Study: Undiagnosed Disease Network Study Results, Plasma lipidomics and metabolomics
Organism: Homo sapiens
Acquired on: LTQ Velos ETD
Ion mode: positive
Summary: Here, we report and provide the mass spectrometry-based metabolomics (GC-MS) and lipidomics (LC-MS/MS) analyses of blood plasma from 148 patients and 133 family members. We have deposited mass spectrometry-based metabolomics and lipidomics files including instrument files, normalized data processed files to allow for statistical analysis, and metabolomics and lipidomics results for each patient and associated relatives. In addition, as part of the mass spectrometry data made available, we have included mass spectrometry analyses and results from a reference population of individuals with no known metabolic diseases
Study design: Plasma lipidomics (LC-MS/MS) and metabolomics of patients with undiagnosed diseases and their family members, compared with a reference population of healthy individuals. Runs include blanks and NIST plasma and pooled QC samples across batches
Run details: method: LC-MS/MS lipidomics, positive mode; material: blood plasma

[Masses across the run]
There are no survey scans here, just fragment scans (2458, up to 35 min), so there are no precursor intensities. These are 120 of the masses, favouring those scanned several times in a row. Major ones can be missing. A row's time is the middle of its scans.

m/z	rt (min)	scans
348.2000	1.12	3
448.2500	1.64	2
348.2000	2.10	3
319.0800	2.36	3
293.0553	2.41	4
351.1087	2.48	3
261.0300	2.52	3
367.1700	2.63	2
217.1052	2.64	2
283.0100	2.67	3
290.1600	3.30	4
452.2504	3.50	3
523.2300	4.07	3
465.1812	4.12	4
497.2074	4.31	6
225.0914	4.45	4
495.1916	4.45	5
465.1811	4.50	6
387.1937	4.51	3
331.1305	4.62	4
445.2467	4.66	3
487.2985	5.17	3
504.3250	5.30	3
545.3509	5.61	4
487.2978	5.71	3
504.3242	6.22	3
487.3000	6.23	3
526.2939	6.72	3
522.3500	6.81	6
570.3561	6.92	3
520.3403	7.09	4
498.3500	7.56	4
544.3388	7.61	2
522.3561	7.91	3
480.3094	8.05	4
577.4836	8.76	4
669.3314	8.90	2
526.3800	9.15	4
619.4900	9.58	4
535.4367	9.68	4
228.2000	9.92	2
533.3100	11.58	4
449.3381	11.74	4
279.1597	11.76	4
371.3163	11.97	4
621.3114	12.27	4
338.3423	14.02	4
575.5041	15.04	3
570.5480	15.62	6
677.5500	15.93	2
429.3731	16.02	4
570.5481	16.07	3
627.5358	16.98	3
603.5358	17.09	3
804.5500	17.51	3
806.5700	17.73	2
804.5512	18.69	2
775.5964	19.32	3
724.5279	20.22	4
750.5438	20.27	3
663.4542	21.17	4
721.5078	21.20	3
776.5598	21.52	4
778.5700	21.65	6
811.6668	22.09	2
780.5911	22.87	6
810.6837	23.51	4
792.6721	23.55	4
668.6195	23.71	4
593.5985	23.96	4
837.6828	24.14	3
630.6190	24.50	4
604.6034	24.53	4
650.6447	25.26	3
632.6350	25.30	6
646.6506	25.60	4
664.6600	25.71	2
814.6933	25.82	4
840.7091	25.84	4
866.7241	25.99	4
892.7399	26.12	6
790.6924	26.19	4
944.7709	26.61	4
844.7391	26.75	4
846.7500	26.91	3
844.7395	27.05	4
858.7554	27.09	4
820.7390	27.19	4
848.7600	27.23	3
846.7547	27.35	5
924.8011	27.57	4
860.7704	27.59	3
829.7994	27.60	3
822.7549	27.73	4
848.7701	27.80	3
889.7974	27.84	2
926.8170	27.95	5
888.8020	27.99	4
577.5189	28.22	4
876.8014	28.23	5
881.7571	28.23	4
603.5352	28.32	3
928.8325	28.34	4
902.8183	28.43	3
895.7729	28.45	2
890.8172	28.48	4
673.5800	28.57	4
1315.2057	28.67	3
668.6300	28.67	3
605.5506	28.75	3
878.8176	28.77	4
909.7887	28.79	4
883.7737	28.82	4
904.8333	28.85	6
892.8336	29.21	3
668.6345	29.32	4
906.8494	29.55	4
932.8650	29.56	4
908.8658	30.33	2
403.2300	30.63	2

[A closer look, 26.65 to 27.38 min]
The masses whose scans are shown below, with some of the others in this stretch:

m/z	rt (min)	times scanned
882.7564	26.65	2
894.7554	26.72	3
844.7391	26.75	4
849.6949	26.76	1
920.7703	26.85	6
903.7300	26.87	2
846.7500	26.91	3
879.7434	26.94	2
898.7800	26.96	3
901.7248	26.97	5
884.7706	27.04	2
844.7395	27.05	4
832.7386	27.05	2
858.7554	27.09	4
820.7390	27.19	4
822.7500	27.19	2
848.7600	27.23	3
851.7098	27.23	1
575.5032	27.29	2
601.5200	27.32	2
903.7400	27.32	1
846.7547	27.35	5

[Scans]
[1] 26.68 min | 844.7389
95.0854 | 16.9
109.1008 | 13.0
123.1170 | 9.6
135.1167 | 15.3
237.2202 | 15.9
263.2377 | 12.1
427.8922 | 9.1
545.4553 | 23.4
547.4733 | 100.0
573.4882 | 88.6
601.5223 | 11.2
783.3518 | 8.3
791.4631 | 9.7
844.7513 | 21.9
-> Level 3: TG 50:4 | C53H94O6 | [M+NH4]+.
Fragment ions: 95.0854 C7H11+; 109.1008 C8H13+; 123.1170 C9H15+; 135.1167 C10H15+; 263.2377 C18H31O+; 545.4553 C35H61O4+; 547.4733 C35H63O4+; 573.4882 C37H65O4+; 601.5223 C39H69O4+

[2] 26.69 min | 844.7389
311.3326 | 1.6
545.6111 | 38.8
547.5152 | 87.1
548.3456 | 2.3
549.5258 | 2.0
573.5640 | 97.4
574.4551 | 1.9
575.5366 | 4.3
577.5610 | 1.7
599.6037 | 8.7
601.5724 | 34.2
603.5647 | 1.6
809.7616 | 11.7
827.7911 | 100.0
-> Tentative composition C53H98NO6+. A better scan would help confirm this.

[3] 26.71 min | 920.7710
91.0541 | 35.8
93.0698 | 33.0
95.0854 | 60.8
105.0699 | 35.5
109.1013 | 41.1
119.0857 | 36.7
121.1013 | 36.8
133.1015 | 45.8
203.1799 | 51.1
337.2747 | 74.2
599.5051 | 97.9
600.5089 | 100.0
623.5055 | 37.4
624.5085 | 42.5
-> triacylglycerol; TG 56:8; C59H98O6; [M+NH4]+. Only the total of carbons and double bonds is known.
Fragment ions: 91.0541 C7H7+; 93.0698 C7H9+; 95.0854 C7H11+; 105.0699 C8H9+; 109.1013 C8H13+; 119.0857 C9H11+; 121.1013 C9H13+; 133.1015 C10H13+; 203.1799 C15H23+; 337.2747 C21H37O3+; 599.5051 C39H67O4+; 623.5055 C41H67O4+

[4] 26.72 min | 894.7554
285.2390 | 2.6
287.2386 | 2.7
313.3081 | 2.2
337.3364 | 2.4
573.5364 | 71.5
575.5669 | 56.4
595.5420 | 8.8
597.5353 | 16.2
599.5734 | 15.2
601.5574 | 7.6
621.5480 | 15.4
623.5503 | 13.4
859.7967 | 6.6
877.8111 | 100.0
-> Tentative composition C57H100NO6+.
Fragment ions: 601.5574 C40H73O3+; 621.5480 C39H73O5+

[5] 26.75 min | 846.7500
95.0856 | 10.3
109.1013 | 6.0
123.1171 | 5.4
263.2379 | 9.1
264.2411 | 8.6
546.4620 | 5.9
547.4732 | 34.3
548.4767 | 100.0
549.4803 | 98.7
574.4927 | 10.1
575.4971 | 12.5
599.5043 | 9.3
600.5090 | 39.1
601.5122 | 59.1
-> Tentative composition C53H98NO6+. What was isolated is the M+2 isotope of that ion.

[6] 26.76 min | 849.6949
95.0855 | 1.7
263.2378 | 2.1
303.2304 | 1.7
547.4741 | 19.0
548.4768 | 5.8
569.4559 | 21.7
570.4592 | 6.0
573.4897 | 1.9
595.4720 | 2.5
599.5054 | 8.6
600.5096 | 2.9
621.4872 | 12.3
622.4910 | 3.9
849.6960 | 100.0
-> Appears at about the same time as scan 1, and the two masses fit one molecule, C53H94O6, as [M+NH4]+ there and [M+Na]+ here. The ion is then C53H94NaO6+.
Fragment ions: 95.0855 C7H11+; 263.2378 C18H31O+; 303.2304 C18H32NaO2+; 547.4741 C35H63O4+; 573.4897 C37H65O4+; 599.5054 C39H67O4+; 621.4872 C39H66NaO4+; 849.6960 C53H94NaO6+ precursor

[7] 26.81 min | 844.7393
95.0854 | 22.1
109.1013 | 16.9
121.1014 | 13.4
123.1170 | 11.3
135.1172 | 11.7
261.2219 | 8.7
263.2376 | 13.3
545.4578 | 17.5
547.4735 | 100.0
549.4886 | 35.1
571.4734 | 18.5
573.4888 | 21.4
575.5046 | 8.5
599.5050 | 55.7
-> Lipid: TG 50:4 (C53H94O6, [M+NH4]+). Sum composition; the individual chains are not resolved.
Fragment ions: 95.0854 C7H11+; 109.1013 C8H13+; 121.1014 C9H13+; 123.1170 C9H15+; 135.1172 C10H15+; 261.2219 C18H29O+; 263.2376 C18H31O+; 545.4578 C35H61O4+; 547.4735 C35H63O4+; 549.4886 C35H65O4+; 571.4734 C37H63O4+; 573.4888 C37H65O4+; 575.5046 C37H67O4+; 599.5050 C39H67O4+

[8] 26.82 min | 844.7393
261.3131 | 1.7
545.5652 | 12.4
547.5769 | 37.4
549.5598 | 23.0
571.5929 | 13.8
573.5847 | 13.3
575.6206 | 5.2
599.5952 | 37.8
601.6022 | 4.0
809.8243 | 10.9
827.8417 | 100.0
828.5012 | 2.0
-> Tentative composition C53H98NO6+.

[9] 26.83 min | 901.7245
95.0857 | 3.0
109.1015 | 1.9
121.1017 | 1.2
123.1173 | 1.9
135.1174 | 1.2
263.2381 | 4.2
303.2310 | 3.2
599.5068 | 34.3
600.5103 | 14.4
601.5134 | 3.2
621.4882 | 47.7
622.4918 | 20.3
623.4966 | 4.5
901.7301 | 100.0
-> Tentative composition C57H98NaO6+.
Fragment ions: 95.0857 C7H11+; 123.1173 C9H15+; 263.2381 C18H31O+; 599.5068 C39H67O4+; 901.7301 C57H98NaO6+ precursor

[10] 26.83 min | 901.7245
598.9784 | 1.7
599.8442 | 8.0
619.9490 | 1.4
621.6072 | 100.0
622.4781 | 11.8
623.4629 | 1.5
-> Composition C57H98NaO6+; not identified further. A better scan would help confirm this.

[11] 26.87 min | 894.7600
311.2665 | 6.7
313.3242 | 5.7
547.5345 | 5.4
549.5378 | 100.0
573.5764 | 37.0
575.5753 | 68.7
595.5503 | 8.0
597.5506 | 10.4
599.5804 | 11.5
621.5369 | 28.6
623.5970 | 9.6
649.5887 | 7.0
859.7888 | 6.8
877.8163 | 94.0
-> Tentative composition C57H100NO6+.
Fragment ions: 549.5378 C40H69+; 575.5753 C39H75O2+; 597.5506 C40H71NO2+•; 623.5970 C40H79O4+

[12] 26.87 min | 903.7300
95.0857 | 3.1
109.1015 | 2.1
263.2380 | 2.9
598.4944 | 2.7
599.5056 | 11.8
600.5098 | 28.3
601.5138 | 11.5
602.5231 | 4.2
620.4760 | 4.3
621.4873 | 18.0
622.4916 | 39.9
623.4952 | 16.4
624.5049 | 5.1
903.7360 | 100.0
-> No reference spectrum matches. Formula: undetermined. Small ions: 109.1015 C8H13+, 95.0857 C7H11+.

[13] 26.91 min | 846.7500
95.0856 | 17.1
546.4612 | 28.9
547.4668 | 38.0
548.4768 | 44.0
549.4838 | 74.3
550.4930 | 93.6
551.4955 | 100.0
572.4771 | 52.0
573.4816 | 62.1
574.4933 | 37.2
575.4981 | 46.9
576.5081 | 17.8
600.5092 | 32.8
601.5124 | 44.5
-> Composition C53H98NO6+; not identified further. What was isolated is the M+2 isotope of that ion.

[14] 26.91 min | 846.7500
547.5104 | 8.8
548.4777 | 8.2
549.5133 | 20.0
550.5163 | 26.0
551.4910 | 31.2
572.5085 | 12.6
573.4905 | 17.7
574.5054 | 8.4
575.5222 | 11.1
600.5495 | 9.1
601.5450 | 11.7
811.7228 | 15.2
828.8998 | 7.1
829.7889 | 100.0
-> Tentative composition C53H98NO6+. What was isolated is the M+2 isotope of that ion.

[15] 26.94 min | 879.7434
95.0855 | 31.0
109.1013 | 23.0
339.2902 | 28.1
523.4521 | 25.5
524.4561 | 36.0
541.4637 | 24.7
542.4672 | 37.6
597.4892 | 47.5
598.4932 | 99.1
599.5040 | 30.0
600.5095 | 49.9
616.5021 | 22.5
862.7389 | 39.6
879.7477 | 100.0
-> Composition C57H99O6+; not identified further. Likely class: Glycerolipids.
Fragment ions: 95.0855 C7H11+; 109.1013 C8H13+; 339.2902 C21H39O3+; 523.4521 C36H59O2+; 541.4637 C36H61O3+; 597.4892 C39H65O4+; 599.5040 C39H67O4+; 600.5095 C39H68O4+•; 862.7389 C57H98O5+•; 879.7477 C57H99O6+ precursor

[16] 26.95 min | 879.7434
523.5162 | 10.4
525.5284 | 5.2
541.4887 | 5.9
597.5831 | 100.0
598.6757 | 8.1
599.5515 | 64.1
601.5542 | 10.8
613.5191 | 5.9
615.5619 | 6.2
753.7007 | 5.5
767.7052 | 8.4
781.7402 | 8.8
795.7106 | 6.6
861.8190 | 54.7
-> Tentative composition C57H99O6+.

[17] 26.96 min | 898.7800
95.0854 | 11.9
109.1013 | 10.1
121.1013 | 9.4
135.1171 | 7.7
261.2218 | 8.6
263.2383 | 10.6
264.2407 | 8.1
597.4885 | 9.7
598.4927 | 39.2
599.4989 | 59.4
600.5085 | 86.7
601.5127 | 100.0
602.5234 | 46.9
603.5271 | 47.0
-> Composition C57H102NO6+; not identified further. What was isolated is the M+2 isotope of that ion.

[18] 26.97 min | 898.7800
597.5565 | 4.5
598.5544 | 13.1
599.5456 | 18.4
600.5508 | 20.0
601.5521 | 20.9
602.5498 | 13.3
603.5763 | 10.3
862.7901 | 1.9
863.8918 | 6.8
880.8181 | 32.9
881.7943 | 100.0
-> Tentative composition C57H102NO6+. What was isolated is the M+2 isotope of that ion.

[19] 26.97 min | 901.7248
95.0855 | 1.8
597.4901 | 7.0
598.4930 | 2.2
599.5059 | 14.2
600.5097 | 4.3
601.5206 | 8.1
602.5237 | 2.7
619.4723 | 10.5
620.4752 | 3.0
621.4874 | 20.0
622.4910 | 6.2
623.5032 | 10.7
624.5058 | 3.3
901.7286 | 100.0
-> C57H98NaO6+; most likely C57H98O6 as [M+Na]+. No structure assigned. Likely class: Glycerolipids.
Fragment ions: 95.0855 C7H11+; 597.4901 C39H65O4+; 599.5059 C39H67O4+; 601.5206 C39H69O4+; 901.7286 C57H98NaO6+ precursor

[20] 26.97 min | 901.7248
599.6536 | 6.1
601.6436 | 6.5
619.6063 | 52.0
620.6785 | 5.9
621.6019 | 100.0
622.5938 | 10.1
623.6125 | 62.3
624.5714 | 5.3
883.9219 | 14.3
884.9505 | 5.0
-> Composition C57H98NaO6+; not identified further. A better scan would help confirm this.

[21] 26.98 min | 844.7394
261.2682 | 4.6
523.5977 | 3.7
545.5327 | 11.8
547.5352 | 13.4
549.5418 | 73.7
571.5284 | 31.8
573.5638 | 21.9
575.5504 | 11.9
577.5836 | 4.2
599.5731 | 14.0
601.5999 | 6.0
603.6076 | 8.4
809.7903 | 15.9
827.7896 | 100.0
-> Composition C53H98NO6+; not identified further.
Fragment ions: 545.5327 C37H69O2+; 549.5418 C40H69+; 571.5284 C35H71O5+; 573.5638 C39H73O2+; 603.6076 C41H79O2+

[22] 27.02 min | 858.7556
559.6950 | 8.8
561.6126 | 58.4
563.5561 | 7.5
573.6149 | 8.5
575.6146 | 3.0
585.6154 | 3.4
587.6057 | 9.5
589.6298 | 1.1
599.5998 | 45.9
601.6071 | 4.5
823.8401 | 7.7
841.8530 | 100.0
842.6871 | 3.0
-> Tentative composition C54H100NO6+.

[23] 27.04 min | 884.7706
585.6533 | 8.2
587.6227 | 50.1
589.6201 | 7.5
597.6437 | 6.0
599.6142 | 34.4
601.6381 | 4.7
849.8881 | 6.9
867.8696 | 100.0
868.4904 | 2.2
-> Tentative composition C56H102NO6+. Much of the strong signal is not assigned to this ion.

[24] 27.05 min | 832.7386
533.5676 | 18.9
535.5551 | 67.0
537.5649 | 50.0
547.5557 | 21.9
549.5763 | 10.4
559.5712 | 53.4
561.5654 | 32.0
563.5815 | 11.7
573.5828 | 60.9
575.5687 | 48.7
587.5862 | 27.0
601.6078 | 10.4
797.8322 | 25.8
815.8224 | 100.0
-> Tentative composition C52H98NO6+.

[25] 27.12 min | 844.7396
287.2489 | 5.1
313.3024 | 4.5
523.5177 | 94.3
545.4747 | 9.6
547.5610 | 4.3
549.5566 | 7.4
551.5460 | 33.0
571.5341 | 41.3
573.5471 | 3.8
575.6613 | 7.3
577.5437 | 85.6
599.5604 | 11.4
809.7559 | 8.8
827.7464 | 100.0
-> Tentative composition C53H98NO6+.

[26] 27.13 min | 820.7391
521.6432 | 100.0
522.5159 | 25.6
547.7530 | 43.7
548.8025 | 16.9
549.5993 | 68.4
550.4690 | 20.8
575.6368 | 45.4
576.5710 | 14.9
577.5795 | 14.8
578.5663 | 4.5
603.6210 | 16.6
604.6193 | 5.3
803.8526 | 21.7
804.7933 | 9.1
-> Composition C51H98NO6+; not identified further. A better scan would help confirm this.

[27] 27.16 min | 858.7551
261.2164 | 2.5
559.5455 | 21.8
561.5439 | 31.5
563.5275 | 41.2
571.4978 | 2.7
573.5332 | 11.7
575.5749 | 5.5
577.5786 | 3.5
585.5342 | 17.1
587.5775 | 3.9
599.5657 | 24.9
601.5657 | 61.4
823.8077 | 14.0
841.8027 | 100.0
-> Tentative composition C54H100NO6+.
Fragment ions: 559.5455 C38H71O2+; 575.5749 C39H75O2+; 599.5657 C40H73NO2+•

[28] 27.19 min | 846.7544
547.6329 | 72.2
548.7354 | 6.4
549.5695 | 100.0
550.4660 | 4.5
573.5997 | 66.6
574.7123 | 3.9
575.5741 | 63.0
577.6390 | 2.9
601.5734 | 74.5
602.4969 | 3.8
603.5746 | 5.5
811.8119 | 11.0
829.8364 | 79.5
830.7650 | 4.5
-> Tentative composition C53H100NO6+.

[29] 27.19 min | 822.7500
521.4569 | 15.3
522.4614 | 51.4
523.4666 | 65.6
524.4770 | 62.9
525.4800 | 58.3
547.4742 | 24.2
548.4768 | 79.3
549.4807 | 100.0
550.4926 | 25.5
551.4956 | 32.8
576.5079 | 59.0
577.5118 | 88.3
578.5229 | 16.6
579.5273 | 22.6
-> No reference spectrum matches. Formula: undetermined.

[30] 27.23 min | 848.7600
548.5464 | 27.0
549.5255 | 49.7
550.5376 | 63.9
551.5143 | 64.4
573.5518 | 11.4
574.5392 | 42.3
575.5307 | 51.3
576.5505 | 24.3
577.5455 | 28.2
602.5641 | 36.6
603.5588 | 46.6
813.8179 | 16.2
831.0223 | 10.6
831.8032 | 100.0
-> Tentative composition C53H100NO6+. What was isolated is the M+2 isotope of that ion.

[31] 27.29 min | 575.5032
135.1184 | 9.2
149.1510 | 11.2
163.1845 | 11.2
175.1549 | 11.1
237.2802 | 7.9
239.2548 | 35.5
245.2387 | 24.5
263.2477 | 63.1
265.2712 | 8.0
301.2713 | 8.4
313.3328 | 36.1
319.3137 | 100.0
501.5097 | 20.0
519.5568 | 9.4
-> Composition C37H67O4+; not identified further. A better scan would help confirm this.

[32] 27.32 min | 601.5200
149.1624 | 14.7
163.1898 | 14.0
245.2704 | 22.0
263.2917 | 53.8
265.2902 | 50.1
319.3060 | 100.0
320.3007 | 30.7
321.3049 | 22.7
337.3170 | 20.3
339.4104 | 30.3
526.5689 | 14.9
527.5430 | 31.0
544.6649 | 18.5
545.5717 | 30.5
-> Tentative composition C39H69O4+.

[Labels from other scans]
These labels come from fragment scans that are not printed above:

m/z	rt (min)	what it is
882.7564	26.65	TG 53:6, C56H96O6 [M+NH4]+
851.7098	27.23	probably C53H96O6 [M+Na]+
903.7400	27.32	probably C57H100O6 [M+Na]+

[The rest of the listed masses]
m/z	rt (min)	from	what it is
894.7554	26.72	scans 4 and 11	tentatively C57H100NO6+
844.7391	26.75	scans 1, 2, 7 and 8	TG 50:4, C53H94O6 [M+NH4]+
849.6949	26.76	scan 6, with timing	probably [M+Na]+ of the molecule that gives 844.7391 (TG 50:4)
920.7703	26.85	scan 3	TG 56:8, C59H98O6 [M+NH4]+
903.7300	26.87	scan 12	unknown
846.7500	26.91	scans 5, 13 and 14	perhaps an isotope peak of C53H98NO6+
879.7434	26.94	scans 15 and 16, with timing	probably [M+H]+ of the molecule that gives 901.7248 (C57H98O6)
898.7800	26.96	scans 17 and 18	perhaps an isotope peak of C57H102NO6+
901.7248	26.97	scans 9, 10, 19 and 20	probably C57H98O6 [M+Na]+
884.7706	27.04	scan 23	tentatively C56H102NO6+ (the spectrum may be mixed)
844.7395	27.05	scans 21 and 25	C53H98NO6+
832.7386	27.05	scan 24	tentatively C52H98NO6+
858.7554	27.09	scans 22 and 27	tentatively C54H100NO6+
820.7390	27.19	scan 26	probably C51H98NO6+
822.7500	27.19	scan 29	unknown
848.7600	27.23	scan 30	perhaps an isotope peak of C53H100NO6+
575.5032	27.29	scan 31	probably C37H67O4+
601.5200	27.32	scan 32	tentatively C39H69O4+
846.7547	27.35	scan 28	tentatively C53H100NO6+

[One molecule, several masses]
- At 26.75 min, 2 masses probably come from one molecule, TG 50:4 (C53H94O6): 844.7391 [M+NH4]+ and 849.6949 [M+Na]+.
- At 26.97 min, 2 masses probably come from one molecule, C57H98O6: 901.7248 [M+Na]+ and 879.7434 [M+H]+.